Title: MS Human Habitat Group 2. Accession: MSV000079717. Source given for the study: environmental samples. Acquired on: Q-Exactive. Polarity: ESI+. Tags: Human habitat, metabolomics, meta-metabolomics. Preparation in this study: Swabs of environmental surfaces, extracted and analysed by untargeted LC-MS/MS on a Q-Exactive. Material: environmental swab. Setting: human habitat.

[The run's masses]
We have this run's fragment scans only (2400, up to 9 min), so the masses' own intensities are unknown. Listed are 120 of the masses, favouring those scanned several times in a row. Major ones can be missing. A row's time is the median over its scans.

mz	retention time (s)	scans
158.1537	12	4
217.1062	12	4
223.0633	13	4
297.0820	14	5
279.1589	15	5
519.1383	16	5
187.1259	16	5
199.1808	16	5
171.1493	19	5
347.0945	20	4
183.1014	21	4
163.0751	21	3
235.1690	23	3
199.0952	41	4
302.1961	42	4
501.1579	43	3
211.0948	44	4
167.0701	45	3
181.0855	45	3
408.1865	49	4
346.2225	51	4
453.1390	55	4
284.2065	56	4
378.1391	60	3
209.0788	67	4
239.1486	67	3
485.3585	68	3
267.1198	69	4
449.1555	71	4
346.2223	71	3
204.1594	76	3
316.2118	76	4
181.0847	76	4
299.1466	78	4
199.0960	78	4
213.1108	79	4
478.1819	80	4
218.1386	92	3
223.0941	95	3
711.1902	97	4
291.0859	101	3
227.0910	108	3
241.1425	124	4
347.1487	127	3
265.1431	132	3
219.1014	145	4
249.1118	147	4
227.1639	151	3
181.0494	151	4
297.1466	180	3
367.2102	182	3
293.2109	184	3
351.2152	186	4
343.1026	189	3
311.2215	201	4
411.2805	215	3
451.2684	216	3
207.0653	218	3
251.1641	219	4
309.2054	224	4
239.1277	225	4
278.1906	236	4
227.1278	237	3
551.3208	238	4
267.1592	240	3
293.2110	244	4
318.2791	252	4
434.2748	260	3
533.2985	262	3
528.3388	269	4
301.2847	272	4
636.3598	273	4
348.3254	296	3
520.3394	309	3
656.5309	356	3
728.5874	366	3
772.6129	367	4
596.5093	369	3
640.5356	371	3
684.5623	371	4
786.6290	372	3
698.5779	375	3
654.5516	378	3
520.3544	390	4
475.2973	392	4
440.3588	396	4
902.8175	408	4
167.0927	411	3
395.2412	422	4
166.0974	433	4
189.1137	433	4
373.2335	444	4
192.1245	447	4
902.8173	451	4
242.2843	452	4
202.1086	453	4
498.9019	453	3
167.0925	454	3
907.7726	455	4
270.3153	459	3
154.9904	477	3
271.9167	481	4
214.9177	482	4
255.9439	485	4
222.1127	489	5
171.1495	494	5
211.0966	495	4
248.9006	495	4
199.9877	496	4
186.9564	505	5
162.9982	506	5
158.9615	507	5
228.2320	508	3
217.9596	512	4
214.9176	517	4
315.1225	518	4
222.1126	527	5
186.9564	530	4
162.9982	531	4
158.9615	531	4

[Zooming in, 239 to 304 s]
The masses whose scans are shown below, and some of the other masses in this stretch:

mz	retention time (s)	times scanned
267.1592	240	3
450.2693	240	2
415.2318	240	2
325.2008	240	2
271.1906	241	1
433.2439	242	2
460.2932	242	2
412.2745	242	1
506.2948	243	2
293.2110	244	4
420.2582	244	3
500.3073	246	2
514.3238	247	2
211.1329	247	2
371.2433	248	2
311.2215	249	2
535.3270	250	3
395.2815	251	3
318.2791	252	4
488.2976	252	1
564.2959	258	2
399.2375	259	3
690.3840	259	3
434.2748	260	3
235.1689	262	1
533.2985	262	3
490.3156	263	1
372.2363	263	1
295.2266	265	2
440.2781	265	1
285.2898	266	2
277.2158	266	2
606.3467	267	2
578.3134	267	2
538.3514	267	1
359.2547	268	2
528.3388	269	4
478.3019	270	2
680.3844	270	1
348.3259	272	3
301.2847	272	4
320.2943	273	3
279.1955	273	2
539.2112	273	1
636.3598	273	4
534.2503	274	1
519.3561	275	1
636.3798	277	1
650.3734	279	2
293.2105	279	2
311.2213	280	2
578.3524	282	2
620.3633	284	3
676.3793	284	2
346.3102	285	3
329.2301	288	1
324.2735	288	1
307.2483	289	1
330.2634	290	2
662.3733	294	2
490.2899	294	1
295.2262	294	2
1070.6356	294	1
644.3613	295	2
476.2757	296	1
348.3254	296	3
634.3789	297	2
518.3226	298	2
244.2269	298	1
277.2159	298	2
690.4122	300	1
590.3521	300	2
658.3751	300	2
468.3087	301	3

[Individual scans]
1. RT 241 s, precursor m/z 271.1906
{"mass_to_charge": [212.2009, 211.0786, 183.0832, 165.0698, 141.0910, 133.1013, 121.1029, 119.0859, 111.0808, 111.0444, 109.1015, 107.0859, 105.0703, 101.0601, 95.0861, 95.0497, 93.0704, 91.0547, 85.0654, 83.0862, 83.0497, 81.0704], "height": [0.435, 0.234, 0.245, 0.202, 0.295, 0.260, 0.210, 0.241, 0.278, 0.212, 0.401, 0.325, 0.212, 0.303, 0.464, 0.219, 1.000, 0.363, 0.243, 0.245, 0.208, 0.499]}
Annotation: Likely formula C15H26O4 ([M+H]+, ion C15H27O4+).
Annotated peaks:
81.0704: C6H9+
83.0497: C5H7O+
83.0862: C6H11+
85.0654: C5H9O+
91.0547: C7H7+
93.0704: C7H9+
95.0497: C6H7O+
95.0861: C7H11+
101.0601: C5H9O2+
105.0703: C8H9+
107.0859: C8H11+
109.1015: C8H13+
111.0444: C6H7O2+
111.0808: C7H11O+
119.0859: C9H11+
133.1013: C10H13+
141.0910: C8H13O2+

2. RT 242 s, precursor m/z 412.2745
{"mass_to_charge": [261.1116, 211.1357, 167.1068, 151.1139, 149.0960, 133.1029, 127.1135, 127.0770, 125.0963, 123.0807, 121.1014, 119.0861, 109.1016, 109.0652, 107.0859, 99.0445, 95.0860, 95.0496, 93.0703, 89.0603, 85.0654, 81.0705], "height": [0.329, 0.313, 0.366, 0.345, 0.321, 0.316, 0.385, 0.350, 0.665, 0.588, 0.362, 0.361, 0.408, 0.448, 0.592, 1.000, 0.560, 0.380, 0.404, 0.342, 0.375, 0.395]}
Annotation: Fragments with one fitting formula: 149.0960 C10H13O+, 125.0963 C8H13O+, 123.0807 C8H11O+, 121.1014 C9H13+, 119.0861 C9H11+, 109.1016 C8H13+, 109.0652 C7H9O+, 107.0859 C8H11+, 99.0445 C5H7O2+, 95.0860 C7H11+, 95.0496 C6H7O+, 93.0703 C7H9+, 89.0603 C4H9O2+, 85.0654 C5H9O+, 81.0705 C6H9+. Formula: undetermined. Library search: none.

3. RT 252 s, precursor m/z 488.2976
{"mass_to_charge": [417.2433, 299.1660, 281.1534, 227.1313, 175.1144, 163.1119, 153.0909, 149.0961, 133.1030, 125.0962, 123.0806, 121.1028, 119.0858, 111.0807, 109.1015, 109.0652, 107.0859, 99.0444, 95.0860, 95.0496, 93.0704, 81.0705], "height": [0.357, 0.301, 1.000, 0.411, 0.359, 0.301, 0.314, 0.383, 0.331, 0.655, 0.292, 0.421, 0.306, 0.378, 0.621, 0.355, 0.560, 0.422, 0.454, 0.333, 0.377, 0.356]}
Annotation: Fragments with one fitting formula: 163.1119 C11H15O+, 149.0961 C10H13O+, 125.0962 C8H13O+, 123.0806 C8H11O+, 119.0858 C9H11+, 111.0807 C7H11O+, 109.1015 C8H13+, 109.0652 C7H9O+, 107.0859 C8H11+, 99.0444 C5H7O2+, 95.0860 C7H11+, 95.0496 C6H7O+, 93.0704 C7H9+, 81.0705 C6H9+. Formula: undetermined. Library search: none.

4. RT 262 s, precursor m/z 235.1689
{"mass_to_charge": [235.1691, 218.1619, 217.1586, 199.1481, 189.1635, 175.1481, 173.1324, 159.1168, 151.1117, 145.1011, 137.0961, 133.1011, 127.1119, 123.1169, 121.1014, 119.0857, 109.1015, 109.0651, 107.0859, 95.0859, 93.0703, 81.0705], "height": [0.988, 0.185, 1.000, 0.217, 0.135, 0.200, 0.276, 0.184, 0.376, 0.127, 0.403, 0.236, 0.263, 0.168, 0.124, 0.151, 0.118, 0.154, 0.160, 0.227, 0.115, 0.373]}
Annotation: Likely formula C15H22O2 ([M+H]+, ion C15H23O2+).
Ranked candidates for C15H22O2 [M+H]+:
Valerenic acid, CC(=CC1CCC(C)C2CCC(C)=C12)C(=O)O (23%)
none of these (77%)
Annotated peaks:
81.0705: C6H9+
93.0703: C7H9+
95.0859: C7H11+
107.0859: C8H11+
109.0651: C7H9O+
109.1015: C8H13+
119.0857: C9H11+
121.1014: C9H13+
123.1169: C9H15+
127.1119: C8H15O+
133.1011: C10H13+
137.0961: C9H13O+
145.1011: C11H13+
151.1117: C10H15O+
159.1168: C12H15+
173.1324: C13H17+
175.1481: C13H19+
189.1635: C14H21+
199.1481: C15H19+
217.1586: C15H21O+
235.1691: C15H23O2+ precursor

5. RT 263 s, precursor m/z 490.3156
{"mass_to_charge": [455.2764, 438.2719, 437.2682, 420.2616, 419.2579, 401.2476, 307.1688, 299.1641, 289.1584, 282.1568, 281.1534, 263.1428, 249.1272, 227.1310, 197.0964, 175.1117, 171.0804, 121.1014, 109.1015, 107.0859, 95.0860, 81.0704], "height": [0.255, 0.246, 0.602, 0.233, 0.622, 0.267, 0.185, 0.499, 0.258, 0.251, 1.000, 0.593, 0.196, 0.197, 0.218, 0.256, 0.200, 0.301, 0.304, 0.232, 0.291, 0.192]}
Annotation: Likely formula C28H40O6 ([M+NH4]+, ion C28H44NO6+). Class: Steroids and steroid derivatives.
Ranked candidates for C28H40O6 [M+NH4]+:
CC1CC(C(C)C2(O)CCC3C4C5OC5C5(O)CC=CC(=O)C5(C)C4CCC32C)OC(=O)C1C (20%)
Vamonolide, CC1CC(C(C)C2CCC3(O)C4C5OC5C5(O)CC=CC(=O)C5(C)C4CCC23C)OC(=O)C1C (7%)
CC(C1CC(C)(O)C(C)C(=O)O1)C1CCC2C3C4OC4C4(O)CC=CC(=O)C4(C)C3CCC12C (3%)
none of these (70%)
Annotated peaks:
81.0704: C6H9+
95.0860: C7H11+
107.0859: C8H11+
109.1015: C8H13+
121.1014: C9H13+
171.0804: C12H11O+
175.1117: C12H15O+
197.0964: C14H13O+
227.1310: C15H17NO+•
249.1272: C18H17O+
263.1428: C19H19O+
299.1641: C19H23O3+
401.2476: C28H33O2+
419.2579: C28H35O3+
437.2682: C28H37O4+

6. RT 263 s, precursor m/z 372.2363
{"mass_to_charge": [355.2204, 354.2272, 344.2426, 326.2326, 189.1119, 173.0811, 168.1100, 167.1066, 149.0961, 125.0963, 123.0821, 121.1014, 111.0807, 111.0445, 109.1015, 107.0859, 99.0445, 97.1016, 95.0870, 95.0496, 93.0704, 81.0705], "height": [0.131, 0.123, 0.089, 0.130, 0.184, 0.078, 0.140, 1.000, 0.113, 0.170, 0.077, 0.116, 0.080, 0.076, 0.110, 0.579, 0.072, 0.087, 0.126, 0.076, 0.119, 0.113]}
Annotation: Composition C19H34NO6+; not identified further.
Annotated peaks:
81.0705: C6H9+
93.0704: C7H9+
95.0496: C6H7O+
97.1016: C7H13+
99.0445: C5H7O2+
107.0859: C8H11+
109.1015: C8H13+
111.0445: C6H7O2+
111.0807: C7H11O+
121.1014: C9H13+
125.0963: C8H13O+
149.0961: C10H13O+
167.1066: C10H15O2+
173.0811: C8H13O4+
189.1119: C9H17O4+
326.2326: C18H32NO4+
344.2426: C18H34NO5+
354.2272: C19H32NO5+

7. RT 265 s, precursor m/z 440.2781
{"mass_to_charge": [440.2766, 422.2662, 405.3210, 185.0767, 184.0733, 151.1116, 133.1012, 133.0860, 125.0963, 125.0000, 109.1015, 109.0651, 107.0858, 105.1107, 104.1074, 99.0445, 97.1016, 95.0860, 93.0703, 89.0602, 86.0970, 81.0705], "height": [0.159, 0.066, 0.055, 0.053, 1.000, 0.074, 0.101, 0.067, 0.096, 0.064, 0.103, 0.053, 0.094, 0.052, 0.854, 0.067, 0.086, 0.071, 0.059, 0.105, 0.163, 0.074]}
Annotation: Level 3: LPC 12:0 | C20H42NO7P | [M+H]+. The spectrum gives chain length, not branching or attachment site.
Annotated peaks:
81.0705: C6H9+
86.0970: C5H12N+
89.0602: C4H9O2+
93.0703: C7H9+
95.0860: C7H11+
97.1016: C7H13+
99.0445: C5H7O2+
104.1074: C5H14NO+
107.0858: C8H11+
109.0651: C7H9O+
109.1015: C8H13+
125.0000: C2H6O4P+
125.0963: C8H13O+
133.0860: C6H13O3+
133.1012: C10H13+
151.1116: C10H15O+
184.0733: C5H15NO4P+
422.2662: C20H41NO6P+
440.2766: C20H43NO7P+ precursor

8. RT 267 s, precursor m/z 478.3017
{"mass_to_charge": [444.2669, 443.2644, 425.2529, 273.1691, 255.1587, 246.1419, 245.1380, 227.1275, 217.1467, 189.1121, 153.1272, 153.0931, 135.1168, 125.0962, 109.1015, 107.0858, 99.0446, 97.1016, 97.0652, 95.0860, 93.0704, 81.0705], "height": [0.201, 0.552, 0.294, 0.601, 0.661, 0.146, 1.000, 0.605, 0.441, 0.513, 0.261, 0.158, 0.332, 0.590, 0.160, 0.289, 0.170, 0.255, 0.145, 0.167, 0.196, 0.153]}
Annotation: Composition C23H44NO9+; not identified further. Class: Glycerolipids.
Annotated peaks:
81.0705: C6H9+
93.0704: C7H9+
95.0860: C7H11+
97.0652: C6H9O+
97.1016: C7H13+
99.0446: C5H7O2+
107.0858: C8H11+
109.1015: C8H13+
125.0962: C8H13O+
135.1168: C10H15+
153.1272: C10H17O+
189.1121: C9H17O4+
217.1467: C14H19NO+•
227.1275: C12H19O4+
245.1380: C12H21O5+
255.1587: C14H23O4+
273.1691: C14H25O5+
425.2529: C23H37O7+
443.2644: C23H39O8+

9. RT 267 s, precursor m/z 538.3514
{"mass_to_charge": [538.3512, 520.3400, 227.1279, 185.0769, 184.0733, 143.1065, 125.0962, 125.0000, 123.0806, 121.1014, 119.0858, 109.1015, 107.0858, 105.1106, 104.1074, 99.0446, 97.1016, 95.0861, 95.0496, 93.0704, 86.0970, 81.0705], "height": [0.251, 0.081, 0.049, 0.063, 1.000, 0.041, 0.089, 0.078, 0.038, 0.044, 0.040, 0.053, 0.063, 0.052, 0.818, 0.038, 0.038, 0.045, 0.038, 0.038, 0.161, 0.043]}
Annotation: Tentatively the lipid LPC 18:1;O (C26H52NO8P, [M+H]+).
Annotated peaks:
81.0705: C6H9+
86.0970: C5H12N+
95.0861: C7H11+
104.1074: C5H14NO+
107.0858: C8H11+
109.1015: C8H13+
121.1014: C9H13+
125.0000: C2H6O4P+
125.0962: C8H13O+
143.1065: C8H15O2+
184.0733: C5H15NO4P+
227.1279: C12H19O4+
520.3400: C26H51NO7P+
538.3512: C26H53NO8P+ precursor

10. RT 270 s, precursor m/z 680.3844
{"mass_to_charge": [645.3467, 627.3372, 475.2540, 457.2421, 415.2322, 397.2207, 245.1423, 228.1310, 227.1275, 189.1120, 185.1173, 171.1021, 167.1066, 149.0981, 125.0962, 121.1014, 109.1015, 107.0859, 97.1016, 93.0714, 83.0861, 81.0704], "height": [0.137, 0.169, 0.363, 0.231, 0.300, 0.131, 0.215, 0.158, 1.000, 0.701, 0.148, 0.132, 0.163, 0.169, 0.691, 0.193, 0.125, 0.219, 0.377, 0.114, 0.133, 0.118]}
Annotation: Composition C32H58NO14+; not identified further.
Annotated peaks:
81.0704: C6H9+
83.0861: C6H11+
97.1016: C7H13+
107.0859: C8H11+
109.1015: C8H13+
121.1014: C9H13+
125.0962: C8H13O+
167.1066: C10H15O2+
171.1021: C9H15O3+
185.1173: C10H17O3+
189.1120: C9H17O4+
227.1275: C12H19O4+
245.1423: C15H19NO2+•
415.2322: C21H35O8+
457.2421: C23H37O9+
475.2540: C23H39O10+
627.3372: C32H51O12+
645.3467: C32H53O13+

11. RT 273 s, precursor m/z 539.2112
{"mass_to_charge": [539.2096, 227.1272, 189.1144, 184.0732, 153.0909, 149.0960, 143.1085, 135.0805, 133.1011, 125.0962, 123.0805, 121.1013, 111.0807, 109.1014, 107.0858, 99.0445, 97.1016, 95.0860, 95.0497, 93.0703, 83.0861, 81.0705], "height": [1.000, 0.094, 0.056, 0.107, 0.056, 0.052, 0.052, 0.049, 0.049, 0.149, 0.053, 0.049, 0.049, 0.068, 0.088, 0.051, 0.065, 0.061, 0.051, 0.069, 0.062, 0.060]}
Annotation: Fragments with one fitting formula: 135.0805 C9H11O+, 133.1011 C10H13+, 125.0962 C8H13O+, 123.0805 C8H11O+, 121.1013 C9H13+, 111.0807 C7H11O+, 109.1014 C8H13+, 107.0858 C8H11+, 99.0445 C5H7O2+, 97.1016 C7H13+, 95.0860 C7H11+, 95.0497 C6H7O+, 93.0703 C7H9+, 83.0861 C6H11+, 81.0705 C6H9+. Formula: undetermined. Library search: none.

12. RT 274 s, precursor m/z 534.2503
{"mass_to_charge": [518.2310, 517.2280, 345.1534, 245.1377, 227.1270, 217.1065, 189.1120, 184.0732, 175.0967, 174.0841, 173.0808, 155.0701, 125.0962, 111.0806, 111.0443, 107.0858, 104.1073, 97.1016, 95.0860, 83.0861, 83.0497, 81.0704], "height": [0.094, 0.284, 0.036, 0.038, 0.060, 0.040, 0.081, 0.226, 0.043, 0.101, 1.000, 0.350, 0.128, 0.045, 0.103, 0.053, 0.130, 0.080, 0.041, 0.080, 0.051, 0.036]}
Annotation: Fragments with one fitting formula: 125.0962 C8H13O+, 111.0443 C6H7O2+, 107.0858 C8H11+, 104.1073 C5H14NO+, 97.1016 C7H13+, 83.0861 C6H11+, 83.0497 C5H7O+. Formula: undetermined. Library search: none.

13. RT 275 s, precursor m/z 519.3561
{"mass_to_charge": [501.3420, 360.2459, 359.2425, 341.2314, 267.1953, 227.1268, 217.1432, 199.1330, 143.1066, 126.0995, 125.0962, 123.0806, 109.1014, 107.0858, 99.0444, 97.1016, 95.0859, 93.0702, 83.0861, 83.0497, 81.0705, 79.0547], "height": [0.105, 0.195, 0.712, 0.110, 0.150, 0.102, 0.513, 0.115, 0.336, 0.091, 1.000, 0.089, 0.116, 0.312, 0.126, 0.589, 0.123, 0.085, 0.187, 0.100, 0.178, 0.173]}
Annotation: Fragments with one fitting formula: 143.1066 C8H15O2+, 125.0962 C8H13O+, 123.0806 C8H11O+, 109.1014 C8H13+, 107.0858 C8H11+, 99.0444 C5H7O2+, 97.1016 C7H13+, 95.0859 C7H11+, 93.0702 C7H9+, 83.0861 C6H11+, 83.0497 C5H7O+, 81.0705 C6H9+, 79.0547 C6H7+. Formula: undetermined. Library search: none.

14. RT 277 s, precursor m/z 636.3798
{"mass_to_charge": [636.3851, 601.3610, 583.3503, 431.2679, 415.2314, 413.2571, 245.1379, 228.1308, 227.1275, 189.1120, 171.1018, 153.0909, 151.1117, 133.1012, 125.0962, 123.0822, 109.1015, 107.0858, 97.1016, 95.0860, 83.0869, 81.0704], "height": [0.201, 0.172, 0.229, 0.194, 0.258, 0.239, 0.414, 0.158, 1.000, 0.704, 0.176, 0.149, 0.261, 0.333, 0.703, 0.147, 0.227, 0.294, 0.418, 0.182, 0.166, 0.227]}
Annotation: Fragments with one fitting formula: 171.1018 C9H15O3+, 151.1117 C10H15O+, 133.1012 C10H13+, 125.0962 C8H13O+, 109.1015 C8H13+, 107.0858 C8H11+, 97.1016 C7H13+, 95.0860 C7H11+, 81.0704 C6H9+. Formula: undetermined. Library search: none.

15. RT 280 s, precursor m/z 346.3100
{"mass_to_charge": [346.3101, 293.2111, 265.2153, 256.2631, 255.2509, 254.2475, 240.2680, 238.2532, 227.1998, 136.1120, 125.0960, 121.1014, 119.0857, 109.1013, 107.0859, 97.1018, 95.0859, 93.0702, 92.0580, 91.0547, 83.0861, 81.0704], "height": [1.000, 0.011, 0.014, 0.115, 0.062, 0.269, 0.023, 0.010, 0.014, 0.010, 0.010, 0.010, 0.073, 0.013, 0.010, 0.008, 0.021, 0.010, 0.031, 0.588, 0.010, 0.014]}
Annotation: Composition C23H40NO+; not identified further.
Annotated peaks:
91.0547: C7H7+
119.0857: C9H11+
254.2475: C16H32NO+
256.2631: C16H34NO+
346.3101: C23H40NO+ precursor

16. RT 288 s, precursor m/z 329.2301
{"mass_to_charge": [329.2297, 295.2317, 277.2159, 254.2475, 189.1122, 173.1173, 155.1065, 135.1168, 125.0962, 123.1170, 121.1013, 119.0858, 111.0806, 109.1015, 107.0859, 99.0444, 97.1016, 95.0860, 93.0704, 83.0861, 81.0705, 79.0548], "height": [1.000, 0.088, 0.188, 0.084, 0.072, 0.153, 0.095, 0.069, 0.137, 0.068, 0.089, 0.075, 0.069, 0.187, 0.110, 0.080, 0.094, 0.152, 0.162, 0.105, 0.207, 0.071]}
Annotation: Likely formula C16H34O5 ([M+Na]+, ion C16H34NaO5+). Another ion of the same compound would help confirm this.
Annotated peaks:
79.0548: C6H7+
81.0705: C6H9+
83.0861: C6H11+
93.0704: C7H9+
95.0860: C7H11+
97.1016: C7H13+
99.0444: C5H7O2+
107.0859: C8H11+
109.1015: C8H13+
111.0806: C7H11O+
119.0858: C9H11+
121.1013: C9H13+
123.1170: C9H15+
125.0962: C8H13O+
135.1168: C10H15+
155.1065: C9H15O2+
173.1173: C9H17O3+
189.1122: C9H17O4+
329.2297: C16H34NaO5+ precursor

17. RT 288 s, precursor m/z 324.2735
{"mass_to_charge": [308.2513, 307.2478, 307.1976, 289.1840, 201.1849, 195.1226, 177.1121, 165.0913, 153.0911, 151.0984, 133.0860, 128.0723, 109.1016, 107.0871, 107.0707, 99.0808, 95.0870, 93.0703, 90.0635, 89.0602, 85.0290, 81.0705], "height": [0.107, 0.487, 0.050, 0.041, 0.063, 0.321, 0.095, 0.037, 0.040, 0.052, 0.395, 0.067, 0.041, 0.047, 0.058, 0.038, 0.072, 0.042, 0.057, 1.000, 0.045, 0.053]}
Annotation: Comes out with scan 16, and the two masses fit one molecule, C16H34O5, as [M+Na]+ there and [M+NH4]+ here. Tentatively CCCCCCCCOCCOCCOCCOCCO (C16H34O5, [M+NH4]+). Class: Organooxygen compounds.
Ranked candidates for C16H34O5 [M+NH4]+:
CCCCCCCCOCCOCCOCCOCCO (62%)
none of these (38%)
Annotated peaks:
81.0705: C6H9+
85.0290: C4H5O2+
89.0602: C4H9O2+
93.0703: C7H9+
107.0707: C4H11O3+
109.1016: C8H13+
133.0860: C6H13O3+
177.1121: C8H17O4+
195.1226: C8H19O5+
307.2478: C16H35O5+

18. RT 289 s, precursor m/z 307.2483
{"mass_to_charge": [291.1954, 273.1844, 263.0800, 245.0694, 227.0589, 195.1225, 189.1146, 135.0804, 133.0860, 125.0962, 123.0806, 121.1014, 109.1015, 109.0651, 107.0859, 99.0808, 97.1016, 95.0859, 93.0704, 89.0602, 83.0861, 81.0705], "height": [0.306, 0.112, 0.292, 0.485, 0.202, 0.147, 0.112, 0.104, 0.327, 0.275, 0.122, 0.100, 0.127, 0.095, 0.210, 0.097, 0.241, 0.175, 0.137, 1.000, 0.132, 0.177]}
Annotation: Appears at about the same time as scan 16, and together they fit one molecule, C16H34O5, as [M+Na]+ there and [M+H]+ here. That would make the ion C16H35O5+.
Ranked candidates for C16H34O5 [M+H]+:
CCCCCCCCOCCOCCOCCOCCO (34%)
none of these (66%)
Annotated peaks:
81.0705: C6H9+
83.0861: C6H11+
89.0602: C4H9O2+
93.0704: C7H9+
95.0859: C7H11+
97.1016: C7H13+
99.0808: C6H11O+
107.0859: C8H11+
109.0651: C7H9O+
109.1015: C8H13+
121.1014: C9H13+
123.0806: C8H11O+
125.0962: C8H13O+
133.0860: C6H13O3+
135.0804: C9H11O+
195.1225: C8H19O5+

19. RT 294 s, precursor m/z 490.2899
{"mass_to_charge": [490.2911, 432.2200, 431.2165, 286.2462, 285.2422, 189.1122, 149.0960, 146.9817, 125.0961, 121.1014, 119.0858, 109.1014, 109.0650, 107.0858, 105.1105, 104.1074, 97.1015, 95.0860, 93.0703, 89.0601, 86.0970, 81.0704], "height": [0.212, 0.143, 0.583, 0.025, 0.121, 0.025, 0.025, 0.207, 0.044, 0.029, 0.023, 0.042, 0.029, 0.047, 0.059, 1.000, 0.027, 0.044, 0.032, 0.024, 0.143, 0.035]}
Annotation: Level 3: C22H46NO7P | [M+Na]+ | LPC 14:0 or isomer.
Annotated peaks:
86.0970: C5H12N+
104.1074: C5H14NO+
146.9817: C2H5NaO4P+
285.2422: C17H33O3+
431.2165: C19H37NaO7P+
490.2911: C22H46NNaO7P+ precursor

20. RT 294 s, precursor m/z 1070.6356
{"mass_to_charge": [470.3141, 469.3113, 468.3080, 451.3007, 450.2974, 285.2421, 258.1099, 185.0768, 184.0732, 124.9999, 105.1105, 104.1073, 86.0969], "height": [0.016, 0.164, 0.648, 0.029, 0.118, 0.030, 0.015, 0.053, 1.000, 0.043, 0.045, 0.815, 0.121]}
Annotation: Fragments with one fitting formula: 104.1073 C5H14NO+, 86.0969 C5H12N+. Formula: undetermined. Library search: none.

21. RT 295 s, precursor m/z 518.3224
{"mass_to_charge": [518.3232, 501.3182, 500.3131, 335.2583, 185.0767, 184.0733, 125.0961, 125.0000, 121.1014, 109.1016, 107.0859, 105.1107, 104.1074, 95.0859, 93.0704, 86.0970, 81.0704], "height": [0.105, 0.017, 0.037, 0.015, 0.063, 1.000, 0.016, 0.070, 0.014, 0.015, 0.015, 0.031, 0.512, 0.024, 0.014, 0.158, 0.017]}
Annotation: LPC 18:3, C26H48NO7P, [M+H]+; lysophosphatidylcholine by its class-specific fragments. The chain is known only by its carbons and double bonds.
Annotated peaks:
86.0970: C5H12N+
104.1074: C5H14NO+
125.0000: C2H6O4P+
184.0733: C5H15NO4P+
518.3232: C26H49NO7P+ precursor

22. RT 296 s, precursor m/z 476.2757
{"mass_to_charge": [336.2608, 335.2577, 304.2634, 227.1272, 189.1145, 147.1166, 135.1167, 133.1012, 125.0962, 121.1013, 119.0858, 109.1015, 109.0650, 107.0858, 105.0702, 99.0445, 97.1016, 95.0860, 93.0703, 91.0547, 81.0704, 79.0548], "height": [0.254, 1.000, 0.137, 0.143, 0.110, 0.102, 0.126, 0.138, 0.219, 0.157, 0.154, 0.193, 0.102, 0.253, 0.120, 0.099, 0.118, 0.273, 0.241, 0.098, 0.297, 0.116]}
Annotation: Level 3: LPE 18:3 | C23H42NO7P | [M+H]+.
Annotated peaks:
79.0548: C6H7+
81.0704: C6H9+
91.0547: C7H7+
93.0703: C7H9+
95.0860: C7H11+
97.1016: C7H13+
99.0445: C5H7O2+
105.0702: C8H9+
107.0858: C8H11+
109.0650: C7H9O+
109.1015: C8H13+
119.0858: C9H11+
121.1013: C9H13+
125.0962: C8H13O+
133.1012: C10H13+
135.1167: C10H15+
147.1166: C11H15+
189.1145: C12H15NO+•
227.1272: C12H19O4+
304.2634: C20H34NO+
335.2577: C21H35O3+

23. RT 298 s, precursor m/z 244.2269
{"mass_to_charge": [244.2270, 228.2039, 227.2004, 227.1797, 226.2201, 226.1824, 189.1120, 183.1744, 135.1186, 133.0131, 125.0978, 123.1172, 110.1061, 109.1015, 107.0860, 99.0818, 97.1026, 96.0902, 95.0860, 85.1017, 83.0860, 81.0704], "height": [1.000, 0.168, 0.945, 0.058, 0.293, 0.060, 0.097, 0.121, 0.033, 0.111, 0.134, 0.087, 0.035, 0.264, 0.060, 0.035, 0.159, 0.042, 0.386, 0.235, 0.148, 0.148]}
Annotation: Composition C14H30NO2+; not identified further.
Annotated peaks:
81.0704: C6H9+
83.0860: C6H11+
85.1017: C6H13+
95.0860: C7H11+
107.0860: C8H11+
109.1015: C8H13+
123.1172: C9H15+
183.1744: C12H23O+
227.2004: C14H27O2+
244.2270: C14H30NO2+ precursor

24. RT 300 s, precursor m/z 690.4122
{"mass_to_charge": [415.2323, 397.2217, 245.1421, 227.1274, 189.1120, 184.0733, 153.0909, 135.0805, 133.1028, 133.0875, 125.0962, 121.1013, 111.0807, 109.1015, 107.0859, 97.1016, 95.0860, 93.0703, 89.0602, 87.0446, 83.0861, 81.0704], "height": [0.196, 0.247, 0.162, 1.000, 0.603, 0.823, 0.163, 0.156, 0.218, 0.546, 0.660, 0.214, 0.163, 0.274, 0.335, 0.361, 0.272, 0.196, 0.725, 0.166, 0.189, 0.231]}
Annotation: Level 3: PC 30:8 | C38H60NO8P | [M+H]+.
Annotated peaks:
81.0704: C6H9+
83.0861: C6H11+
87.0446: C4H7O2+
93.0703: C7H9+
95.0860: C7H11+
97.1016: C7H13+
107.0859: C8H11+
109.1015: C8H13+
111.0807: C7H11O+
121.1013: C9H13+
125.0962: C8H13O+
135.0805: C9H11O+
153.0909: C9H13O2+
184.0733: C5H15NO4P+
189.1120: C9H17O4+
227.1274: C12H19O4+
245.1421: C15H19NO2+•

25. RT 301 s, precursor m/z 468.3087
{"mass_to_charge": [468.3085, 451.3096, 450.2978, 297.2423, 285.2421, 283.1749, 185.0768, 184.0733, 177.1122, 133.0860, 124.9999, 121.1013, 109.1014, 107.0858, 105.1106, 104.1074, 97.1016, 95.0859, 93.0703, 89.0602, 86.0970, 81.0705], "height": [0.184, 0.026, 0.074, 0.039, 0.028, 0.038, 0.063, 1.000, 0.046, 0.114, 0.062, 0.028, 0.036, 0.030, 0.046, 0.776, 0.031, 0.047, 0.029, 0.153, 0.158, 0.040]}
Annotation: LPC 14:0, C22H46NO7P, [M+H]+; lysophosphatidylcholine by its class-specific fragments.
Annotated peaks:
81.0705: C6H9+
86.0970: C5H12N+
89.0602: C4H9O2+
95.0859: C7H11+
104.1074: C5H14NO+
124.9999: C2H6O4P+
133.0860: C6H13O3+
177.1122: C8H17O4+
184.0733: C5H15NO4P+
450.2978: C22H45NO6P+
468.3085: C22H47NO7P+ precursor

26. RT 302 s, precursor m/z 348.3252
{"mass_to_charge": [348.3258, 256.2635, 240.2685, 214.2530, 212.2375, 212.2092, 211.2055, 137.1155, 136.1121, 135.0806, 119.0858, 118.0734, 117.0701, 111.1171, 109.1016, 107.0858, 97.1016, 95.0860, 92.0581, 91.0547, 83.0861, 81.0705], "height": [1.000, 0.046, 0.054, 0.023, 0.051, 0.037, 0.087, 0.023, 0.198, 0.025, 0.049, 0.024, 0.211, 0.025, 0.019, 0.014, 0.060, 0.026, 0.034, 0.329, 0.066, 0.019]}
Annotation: Composition C23H42NO+; not identified further. Class: Benzene and substituted derivatives.
Ranked candidates for C23H42NO [M]+:
CCCCCCCCCCCC(O)CC[N+](C)(C)Cc1ccccc1 (in silico) (7%)
CCCCCCCCCCCCC(O)C[N+](C)(C)Cc1ccccc1 (in silico) (3%)
none of these (90%)
Annotated peaks:
81.0705: C6H9+
83.0861: C6H11+
91.0547: C7H7+
95.0860: C7H11+
97.1016: C7H13+
107.0858: C8H11+
109.1016: C8H13+
111.1171: C8H15+
117.0701: C9H9+
119.0858: C9H11+
135.0806: C9H11O+
136.1121: C9H14N+
211.2055: C14H27O+
212.2375: C14H30N+
214.2530: C14H32N+
240.2685: C16H34N+
256.2635: C16H34NO+
348.3258: C23H42NO+ precursor

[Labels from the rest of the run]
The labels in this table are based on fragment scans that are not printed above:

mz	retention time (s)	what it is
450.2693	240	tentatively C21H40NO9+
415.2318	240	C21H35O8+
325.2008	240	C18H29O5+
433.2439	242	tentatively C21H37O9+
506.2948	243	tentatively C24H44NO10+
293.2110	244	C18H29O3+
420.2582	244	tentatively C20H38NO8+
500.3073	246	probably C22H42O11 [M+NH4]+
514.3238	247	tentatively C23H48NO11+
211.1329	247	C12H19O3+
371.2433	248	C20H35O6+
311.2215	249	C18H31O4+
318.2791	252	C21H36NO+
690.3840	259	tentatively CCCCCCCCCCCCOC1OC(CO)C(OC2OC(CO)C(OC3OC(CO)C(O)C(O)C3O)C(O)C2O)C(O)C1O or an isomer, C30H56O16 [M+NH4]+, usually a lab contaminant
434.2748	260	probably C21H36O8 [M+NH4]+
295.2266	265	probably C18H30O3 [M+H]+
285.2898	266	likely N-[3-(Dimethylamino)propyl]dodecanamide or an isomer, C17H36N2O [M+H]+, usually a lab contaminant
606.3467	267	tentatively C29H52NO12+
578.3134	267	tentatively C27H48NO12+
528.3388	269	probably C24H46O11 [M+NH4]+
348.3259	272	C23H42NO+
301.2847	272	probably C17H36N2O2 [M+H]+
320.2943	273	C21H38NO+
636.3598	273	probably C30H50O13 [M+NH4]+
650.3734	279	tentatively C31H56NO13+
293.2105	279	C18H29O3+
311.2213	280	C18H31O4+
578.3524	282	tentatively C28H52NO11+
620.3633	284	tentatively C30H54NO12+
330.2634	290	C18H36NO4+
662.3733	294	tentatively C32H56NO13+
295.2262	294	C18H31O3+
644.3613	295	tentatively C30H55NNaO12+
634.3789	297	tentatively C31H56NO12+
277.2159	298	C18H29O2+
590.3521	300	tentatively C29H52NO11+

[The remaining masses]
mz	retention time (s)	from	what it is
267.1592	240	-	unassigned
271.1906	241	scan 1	probably C15H26O4 [M+H]+
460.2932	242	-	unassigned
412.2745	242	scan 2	unassigned
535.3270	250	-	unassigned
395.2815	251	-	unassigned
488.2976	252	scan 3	unassigned
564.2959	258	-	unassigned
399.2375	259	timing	probably [M+H-H2O]+ of the molecule that gives 434.2748 (C21H36O8)
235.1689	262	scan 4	probably C15H22O2 [M+H]+
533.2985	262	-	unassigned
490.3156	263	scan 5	probably C28H40O6 [M+NH4]+
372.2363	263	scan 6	C19H34NO6+
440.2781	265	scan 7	LPC 12:0, C20H42NO7P [M+H]+
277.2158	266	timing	probably [M+H-H2O]+ of the molecule that gives 295.2266 (C18H30O3)
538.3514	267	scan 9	tentatively LPC 18:1;O, C26H52NO8P [M+H]+
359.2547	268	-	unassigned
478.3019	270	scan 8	C23H44NO9+
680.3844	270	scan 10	C32H58NO14+
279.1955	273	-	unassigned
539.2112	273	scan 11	unassigned
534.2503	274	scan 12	unassigned
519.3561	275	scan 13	unassigned
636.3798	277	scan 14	unassigned
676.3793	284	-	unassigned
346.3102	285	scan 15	C23H40NO+
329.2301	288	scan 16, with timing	probably [M+Na]+ of the molecule that gives 324.2735 (tentatively CCCCCCCCOCCOCCOCCOCCO), usually a lab contaminant
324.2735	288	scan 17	tentatively CCCCCCCCOCCOCCOCCOCCO, C16H34O5 [M+NH4]+, usually a lab contaminant
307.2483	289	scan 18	probably C16H34O5 [M+H]+
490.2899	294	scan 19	tentatively LPC 14:0 or an isomer, C22H46NO7P [M+Na]+
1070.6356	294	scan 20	unassigned
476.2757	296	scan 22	LPE 18:3, C23H42NO7P [M+H]+
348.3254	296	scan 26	C23H42NO+
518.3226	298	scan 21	LPC 18:3, C26H48NO7P [M+H]+
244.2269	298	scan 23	C14H30NO2+
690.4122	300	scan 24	PC 30:8, C38H60NO8P [M+H]+
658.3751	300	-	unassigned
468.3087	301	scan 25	LPC 14:0, C22H46NO7P [M+H]+

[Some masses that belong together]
- At 260 s, 2 masses probably come from one molecule, C21H36O8: 434.2748 [M+NH4]+ and 399.2375 [M+H-H2O]+.
- At 265 s, 2 masses probably come from one molecule, C18H30O3: 295.2266 [M+H]+ and 277.2158 [M+H-H2O]+.
- At 288 s, 2 masses probably come from one molecule, tentatively CCCCCCCCOCCOCCOCCOCCO (C16H34O5), usually a lab contaminant: 324.2735 [M+NH4]+ and 329.2301 [M+Na]+.